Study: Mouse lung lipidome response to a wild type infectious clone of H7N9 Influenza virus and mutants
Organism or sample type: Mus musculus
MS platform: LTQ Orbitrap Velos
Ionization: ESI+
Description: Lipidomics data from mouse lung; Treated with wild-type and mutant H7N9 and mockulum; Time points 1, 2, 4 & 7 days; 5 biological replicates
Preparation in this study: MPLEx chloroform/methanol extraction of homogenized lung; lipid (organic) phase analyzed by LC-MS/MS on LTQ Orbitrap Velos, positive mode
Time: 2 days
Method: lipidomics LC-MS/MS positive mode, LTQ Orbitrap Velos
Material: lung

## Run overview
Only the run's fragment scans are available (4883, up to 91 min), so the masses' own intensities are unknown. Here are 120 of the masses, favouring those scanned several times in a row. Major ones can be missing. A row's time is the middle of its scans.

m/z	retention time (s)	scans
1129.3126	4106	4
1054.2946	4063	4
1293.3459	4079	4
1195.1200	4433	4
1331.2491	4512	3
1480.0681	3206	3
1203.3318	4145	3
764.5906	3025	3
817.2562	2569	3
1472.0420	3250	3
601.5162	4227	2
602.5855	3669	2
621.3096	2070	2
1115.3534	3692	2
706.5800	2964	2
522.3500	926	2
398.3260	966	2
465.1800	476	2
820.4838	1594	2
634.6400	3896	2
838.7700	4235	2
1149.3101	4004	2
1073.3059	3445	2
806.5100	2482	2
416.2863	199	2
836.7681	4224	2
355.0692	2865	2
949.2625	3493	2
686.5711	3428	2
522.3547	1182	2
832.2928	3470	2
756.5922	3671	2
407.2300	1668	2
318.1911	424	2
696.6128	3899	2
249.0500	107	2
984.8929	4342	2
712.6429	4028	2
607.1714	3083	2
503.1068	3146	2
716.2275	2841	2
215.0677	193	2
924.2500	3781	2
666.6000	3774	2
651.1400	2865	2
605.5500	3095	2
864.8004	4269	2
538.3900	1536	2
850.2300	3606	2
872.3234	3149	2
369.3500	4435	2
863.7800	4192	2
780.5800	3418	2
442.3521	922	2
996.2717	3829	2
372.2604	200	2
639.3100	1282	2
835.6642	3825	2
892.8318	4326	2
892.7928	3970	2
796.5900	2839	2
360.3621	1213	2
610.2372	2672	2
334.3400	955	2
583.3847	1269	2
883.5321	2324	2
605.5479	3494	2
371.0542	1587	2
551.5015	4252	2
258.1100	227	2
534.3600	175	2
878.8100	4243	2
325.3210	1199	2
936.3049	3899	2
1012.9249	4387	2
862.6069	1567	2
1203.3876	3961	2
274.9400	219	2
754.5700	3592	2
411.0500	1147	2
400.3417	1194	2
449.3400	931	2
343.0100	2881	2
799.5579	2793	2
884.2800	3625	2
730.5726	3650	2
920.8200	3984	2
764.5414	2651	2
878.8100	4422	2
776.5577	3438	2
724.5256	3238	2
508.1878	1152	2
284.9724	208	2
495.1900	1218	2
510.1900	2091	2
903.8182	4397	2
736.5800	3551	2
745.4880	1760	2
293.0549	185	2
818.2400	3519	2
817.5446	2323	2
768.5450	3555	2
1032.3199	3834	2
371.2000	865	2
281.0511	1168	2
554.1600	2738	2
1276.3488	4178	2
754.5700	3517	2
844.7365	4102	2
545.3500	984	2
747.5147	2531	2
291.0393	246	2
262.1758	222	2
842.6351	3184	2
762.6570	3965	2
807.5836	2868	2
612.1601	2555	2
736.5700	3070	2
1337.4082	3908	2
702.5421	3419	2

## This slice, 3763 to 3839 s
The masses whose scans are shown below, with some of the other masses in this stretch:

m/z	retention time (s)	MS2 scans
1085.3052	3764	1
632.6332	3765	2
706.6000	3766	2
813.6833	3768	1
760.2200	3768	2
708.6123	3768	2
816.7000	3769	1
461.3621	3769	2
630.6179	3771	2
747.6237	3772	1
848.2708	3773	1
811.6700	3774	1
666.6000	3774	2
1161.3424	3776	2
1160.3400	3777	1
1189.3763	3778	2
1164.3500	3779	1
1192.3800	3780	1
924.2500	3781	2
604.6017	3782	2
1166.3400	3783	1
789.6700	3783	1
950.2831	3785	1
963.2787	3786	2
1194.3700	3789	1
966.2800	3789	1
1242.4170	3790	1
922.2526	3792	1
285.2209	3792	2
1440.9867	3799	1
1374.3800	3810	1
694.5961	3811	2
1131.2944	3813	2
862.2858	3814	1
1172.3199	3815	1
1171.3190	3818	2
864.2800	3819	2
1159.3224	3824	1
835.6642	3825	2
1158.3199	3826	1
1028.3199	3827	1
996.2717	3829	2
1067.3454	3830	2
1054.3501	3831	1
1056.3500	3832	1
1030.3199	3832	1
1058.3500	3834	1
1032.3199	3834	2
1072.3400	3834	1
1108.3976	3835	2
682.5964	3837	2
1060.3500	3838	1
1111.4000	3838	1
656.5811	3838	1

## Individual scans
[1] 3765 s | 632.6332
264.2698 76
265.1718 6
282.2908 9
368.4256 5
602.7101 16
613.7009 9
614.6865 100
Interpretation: Fragments are those of a ceramide. Mass fits Cer 18:1;O2/24:0, C42H83NO3, as [M+H-H2O]+.
Peak formulas, by exact mass: m/z 264.2698 C18H34N+ | m/z 368.4256 C25H54N+

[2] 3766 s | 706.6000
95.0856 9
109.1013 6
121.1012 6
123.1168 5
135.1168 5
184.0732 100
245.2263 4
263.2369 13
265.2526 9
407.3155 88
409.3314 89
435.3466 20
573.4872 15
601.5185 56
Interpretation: [M+NH4]+ of TG 40:3, C43H76O6 (rule-based lipid annotation).
Peak formulas, by exact mass: m/z 95.0856 C7H11+ | m/z 109.1013 C8H13+ | m/z 121.1012 C9H13+ | m/z 123.1168 C9H15+ | m/z 135.1168 C10H15+ | m/z 245.2263 C18H29+ | m/z 263.2369 C18H31O+ | m/z 265.2526 C18H33O+ | m/z 407.3155 C25H43O4+ | m/z 409.3314 C25H45O4+ | m/z 435.3466 C27H47O4+ | m/z 573.4872 C37H65O4+ (loss of C6H15NO2) | m/z 601.5185 C39H69O4+ (loss of C4H11NO2)

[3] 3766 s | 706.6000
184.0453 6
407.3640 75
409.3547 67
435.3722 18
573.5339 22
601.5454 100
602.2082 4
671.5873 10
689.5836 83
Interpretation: Ion formula C43H80NO6+; adduct and structure open. A better scan would help confirm this.
Peak formulas, by exact mass: m/z 435.3722 C27H49NO3+• | m/z 601.5454 C39H71NO3+•

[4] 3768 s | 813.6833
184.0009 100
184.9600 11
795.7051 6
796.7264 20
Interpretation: Tentative composition C47H94N2O6P+. Class: Sphingolipids.
Peak formulas, by exact mass: m/z 184.0009 C3H7NO6P+

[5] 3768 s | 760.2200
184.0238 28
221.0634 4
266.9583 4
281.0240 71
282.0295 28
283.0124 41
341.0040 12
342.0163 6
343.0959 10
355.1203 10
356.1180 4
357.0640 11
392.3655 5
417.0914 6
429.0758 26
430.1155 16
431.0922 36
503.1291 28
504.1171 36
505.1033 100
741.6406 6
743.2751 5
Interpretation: Reads as siloxane background ion. A better scan would help confirm this.

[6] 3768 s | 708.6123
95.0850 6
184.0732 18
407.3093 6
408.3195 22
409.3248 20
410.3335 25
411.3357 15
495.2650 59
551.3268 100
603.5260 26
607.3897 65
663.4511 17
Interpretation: Tentative composition C43H82NO6+. The call may need more than this one scan. Much of the strong signal is not assigned to this ion.

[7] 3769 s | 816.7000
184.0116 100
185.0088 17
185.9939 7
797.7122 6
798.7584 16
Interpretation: Tentative composition C47H96N2O6P+. The selected precursor is its M+1 isotope peak.

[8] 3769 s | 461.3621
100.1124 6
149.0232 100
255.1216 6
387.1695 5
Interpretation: C29H49O4+; most likely C29H48O4 as [M+H]+. No structure assigned. Class: Benzene and substituted derivatives. A better scan would help confirm this.
Structure candidates for C29H48O4 [M+H]+, most likely first: 22% 1-O-decyl 2-O-undecyl benzene-1,2-dicarboxylate, CCCCCCCCCCCOC(=O)c1ccccc1C(=O)OCCCCCCCCCC | 4% CCCCCCCCCCCCCCOC(=O)c1ccccc1C(=O)OC(C(C)C)C(C)C | 3% 2-O-heptan-2-yl 1-O-tetradecyl benzene-1,2-dicarboxylate, CCCCCCCCCCCCCCOC(=O)c1ccccc1C(=O)OC(C)CCCCC | 3% 1-O-decyl 2-O-(9-methyldecyl) benzene-1,2-dicarboxylate, CCCCCCCCCCOC(=O)c1ccccc1C(=O)OCCCCCCCCC(C)C | 68% other
Peak formulas, by exact mass: m/z 149.0232 C8H5O3+

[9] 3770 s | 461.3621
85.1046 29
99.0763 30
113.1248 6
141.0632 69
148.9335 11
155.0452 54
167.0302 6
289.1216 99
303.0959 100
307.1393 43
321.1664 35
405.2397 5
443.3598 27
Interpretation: Ion formula C29H49O4+; adduct and structure open. A better scan would help confirm this. Much of the strong signal is not assigned to this ion.

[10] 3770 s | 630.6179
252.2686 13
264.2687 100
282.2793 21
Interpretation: C42H80NO2+; most likely C42H81NO3 as [M+H-H2O]+. No structure assigned.
Peak formulas, by exact mass: m/z 252.2686 C17H34N+ | m/z 264.2687 C18H34N+ | m/z 282.2793 C18H36NO+

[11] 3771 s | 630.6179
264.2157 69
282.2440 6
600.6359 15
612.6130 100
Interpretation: Ion formula C42H80NO2+; adduct and structure open. A better scan would help confirm this.

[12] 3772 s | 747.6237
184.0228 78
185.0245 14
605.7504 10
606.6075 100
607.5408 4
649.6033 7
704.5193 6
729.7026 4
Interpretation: Tentative composition C45H83N2O6+. This ion alone may not settle the call.
Peak formulas, by exact mass: m/z 607.5408 C37H71N2O4+ (loss of C8H12O2) | m/z 649.6033 C44H77N2O+

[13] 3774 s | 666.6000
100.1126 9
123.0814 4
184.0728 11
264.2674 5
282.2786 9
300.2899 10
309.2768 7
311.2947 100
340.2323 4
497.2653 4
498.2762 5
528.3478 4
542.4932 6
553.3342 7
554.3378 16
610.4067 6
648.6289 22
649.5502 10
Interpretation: C41H80NO5+; most likely C41H76O5 as [M+NH4]+. No structure assigned. Class: Glycerolipids. A better scan would help confirm this.
Peak formulas, by exact mass: m/z 123.0814 C8H11O+ | m/z 264.2674 C18H34N+ | m/z 282.2786 C18H36NO+ | m/z 300.2899 C18H38NO2+ | m/z 311.2947 C20H39O2+

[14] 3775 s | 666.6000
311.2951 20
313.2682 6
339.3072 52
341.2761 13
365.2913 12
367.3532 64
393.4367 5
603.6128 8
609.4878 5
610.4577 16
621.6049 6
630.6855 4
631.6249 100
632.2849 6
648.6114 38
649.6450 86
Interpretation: Tentative composition C41H80NO5+. A better scan would help confirm this. Much of the strong signal is not assigned to this ion.

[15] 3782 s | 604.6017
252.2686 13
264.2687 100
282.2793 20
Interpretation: Fragments are those of a ceramide. Mass fits Cer 18:1;O2/22:0, C40H79NO3, as [M+H-H2O]+. Double-bond positions are not determined.
Peak formulas, by exact mass: m/z 252.2686 C17H34N+ | m/z 264.2687 C18H34N+ | m/z 282.2793 C18H36NO+

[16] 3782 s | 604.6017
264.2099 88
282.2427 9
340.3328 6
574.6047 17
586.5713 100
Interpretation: Ion formula C40H78NO2+; adduct and structure open. A better scan would help confirm this.

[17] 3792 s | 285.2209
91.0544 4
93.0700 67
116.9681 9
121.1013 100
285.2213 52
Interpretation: Ion formula C20H29O+; adduct and structure open. Class: Prenol lipids.
Peak formulas, by exact mass: m/z 91.0544 C7H7+ (loss of C13H22O) | m/z 93.0700 C7H9+ (loss of C13H20O) | m/z 121.1013 C9H13+ (loss of C11H16O) | m/z 285.2213 precursor

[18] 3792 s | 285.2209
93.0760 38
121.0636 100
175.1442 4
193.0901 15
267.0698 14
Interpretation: Ion formula C20H29O+; adduct and structure open. A better scan would help confirm this.

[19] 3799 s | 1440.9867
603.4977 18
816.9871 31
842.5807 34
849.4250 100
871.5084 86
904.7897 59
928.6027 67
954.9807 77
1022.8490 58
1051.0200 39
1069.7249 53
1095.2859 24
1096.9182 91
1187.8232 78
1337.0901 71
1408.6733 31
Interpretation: Tentative composition C79H144NO17P2+.
Peak formulas, by exact mass: m/z 954.9807 C69H126+•

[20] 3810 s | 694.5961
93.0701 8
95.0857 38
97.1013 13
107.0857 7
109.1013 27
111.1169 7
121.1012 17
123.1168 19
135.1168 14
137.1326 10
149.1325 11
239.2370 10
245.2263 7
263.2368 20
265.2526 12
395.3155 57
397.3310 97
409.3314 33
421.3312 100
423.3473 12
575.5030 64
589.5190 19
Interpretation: Lipid: TG 39:2 (C42H76O6, [M+NH4]+). Only the total of carbons and double bonds is known.
Peak formulas, by exact mass: m/z 93.0701 C7H9+ | m/z 95.0857 C7H11+ | m/z 97.1013 C7H13+ | m/z 107.0857 C8H11+ | m/z 109.1013 C8H13+ | m/z 111.1169 C8H15+ | m/z 121.1012 C9H13+ | m/z 123.1168 C9H15+ | m/z 135.1168 C10H15+ | m/z 137.1326 C10H17+ | m/z 149.1325 C11H17+ | m/z 239.2370 C16H31O+ | m/z 245.2263 C18H29+ | m/z 263.2368 C18H31O+ | m/z 265.2526 C18H33O+ | m/z 395.3155 C24H43O4+ | m/z 397.3310 C24H45O4+ | m/z 409.3314 C25H45O4+ | m/z 421.3312 C26H45O4+ | m/z 423.3473 C26H47O4+ | m/z 575.5030 C37H67O4+ (loss of C5H13NO2) | m/z 589.5190 C38H69O4+ (loss of C4H11NO2)

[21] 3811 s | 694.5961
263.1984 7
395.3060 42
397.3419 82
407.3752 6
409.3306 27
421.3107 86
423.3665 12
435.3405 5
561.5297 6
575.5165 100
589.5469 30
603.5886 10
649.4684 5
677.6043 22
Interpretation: Ion formula C42H80NO6+; adduct and structure open. A better scan would help confirm this.

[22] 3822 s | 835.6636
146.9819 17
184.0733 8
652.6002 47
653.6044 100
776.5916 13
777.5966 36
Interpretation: Lipid SM 42:2;O2 (C47H93N2O6P, [M+Na]+); chains and positions are not fixed.
Peak formulas, by exact mass: m/z 146.9819 C2H5NaO4P+ | m/z 776.5916 C44H84NNaO6P+ (loss of C3H9N)

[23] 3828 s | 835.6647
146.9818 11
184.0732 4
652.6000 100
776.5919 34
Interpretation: Lipid SM 42:2;O2 (C47H93N2O6P, [M+Na]+); chains and positions are not fixed.
Peak formulas, by exact mass: m/z 146.9818 C2H5NaO4P+ | m/z 776.5919 C44H84NNaO6P+ (loss of C3H9N)

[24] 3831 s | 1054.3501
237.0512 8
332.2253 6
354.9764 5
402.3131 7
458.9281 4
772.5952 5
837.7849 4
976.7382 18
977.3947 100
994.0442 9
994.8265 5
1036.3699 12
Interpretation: Tentative composition C41H67N7O17P3S+.

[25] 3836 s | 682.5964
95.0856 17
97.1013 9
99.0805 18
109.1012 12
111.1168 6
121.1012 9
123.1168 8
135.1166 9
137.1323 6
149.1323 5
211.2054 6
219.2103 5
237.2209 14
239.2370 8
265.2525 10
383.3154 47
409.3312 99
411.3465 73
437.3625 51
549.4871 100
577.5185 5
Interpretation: [M+NH4]+ of TG 38:1, C41H76O6 (rule-based lipid annotation). Only the total of carbons and double bonds is known.
Peak formulas, by exact mass: m/z 95.0856 C7H11+ | m/z 97.1013 C7H13+ | m/z 99.0805 C6H11O+ | m/z 109.1012 C8H13+ | m/z 111.1168 C8H15+ | m/z 121.1012 C9H13+ | m/z 123.1168 C9H15+ | m/z 135.1166 C10H15+ | m/z 137.1323 C10H17+ | m/z 149.1323 C11H17+ | m/z 211.2054 C14H27O+ | m/z 219.2103 C16H27+ | m/z 237.2209 C16H29O+ | m/z 239.2370 C16H31O+ | m/z 265.2525 C18H33O+ | m/z 383.3154 C23H43O4+ | m/z 409.3312 C25H45O4+ | m/z 411.3465 C25H47O4+ | m/z 437.3625 C27H49O4+ | m/z 549.4871 C35H65O4+ (loss of C6H15NO2) | m/z 577.5185 C37H69O4+ (loss of C4H11NO2)

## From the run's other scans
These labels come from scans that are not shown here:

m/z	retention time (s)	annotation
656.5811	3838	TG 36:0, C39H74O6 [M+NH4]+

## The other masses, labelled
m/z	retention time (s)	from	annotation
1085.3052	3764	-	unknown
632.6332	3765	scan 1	Cer 18:1;O2/24:0, C42H83NO3 [M+H-H2O]+
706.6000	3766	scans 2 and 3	TG 40:3, C43H76O6 [M+NH4]+
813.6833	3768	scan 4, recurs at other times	tentatively C47H94N2O6P+ (perhaps background, or a peak's tail)
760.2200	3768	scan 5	probably a siloxane background ion
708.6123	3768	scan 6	tentatively C43H82NO6+ (the spectrum may be mixed)
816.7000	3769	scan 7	perhaps an isotope peak of C47H96N2O6P+
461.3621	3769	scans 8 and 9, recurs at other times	probably C29H48O4 [M+H]+ (perhaps background, or a peak's tail)
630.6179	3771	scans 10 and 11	probably C42H81NO3 [M+H-H2O]+
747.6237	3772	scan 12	tentatively C45H83N2O6+
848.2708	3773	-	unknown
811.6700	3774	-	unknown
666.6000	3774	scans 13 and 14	probably C41H76O5 [M+NH4]+
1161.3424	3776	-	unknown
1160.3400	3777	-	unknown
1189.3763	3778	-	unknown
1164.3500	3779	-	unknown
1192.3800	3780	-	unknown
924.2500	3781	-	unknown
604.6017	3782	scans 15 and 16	Cer 18:1;O2/22:0, C40H79NO3 [M+H-H2O]+
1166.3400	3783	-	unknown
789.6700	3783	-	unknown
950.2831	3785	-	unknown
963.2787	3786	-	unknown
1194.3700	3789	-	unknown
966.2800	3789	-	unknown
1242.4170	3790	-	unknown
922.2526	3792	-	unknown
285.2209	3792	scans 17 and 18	C20H29O+
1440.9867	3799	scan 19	tentatively C79H144NO17P2+
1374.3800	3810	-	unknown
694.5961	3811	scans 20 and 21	TG 39:2, C42H76O6 [M+NH4]+
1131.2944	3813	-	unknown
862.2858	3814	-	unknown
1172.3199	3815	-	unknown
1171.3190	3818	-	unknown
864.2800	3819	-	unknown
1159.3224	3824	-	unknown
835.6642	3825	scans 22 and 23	SM 42:2;O2, C47H93N2O6P [M+Na]+
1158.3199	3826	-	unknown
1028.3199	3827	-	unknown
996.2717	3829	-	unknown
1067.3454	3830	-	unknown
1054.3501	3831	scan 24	tentatively C41H67N7O17P3S+
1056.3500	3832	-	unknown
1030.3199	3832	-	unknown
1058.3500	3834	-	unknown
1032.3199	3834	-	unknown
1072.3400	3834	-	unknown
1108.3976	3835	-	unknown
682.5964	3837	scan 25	TG 38:1, C41H76O6 [M+NH4]+
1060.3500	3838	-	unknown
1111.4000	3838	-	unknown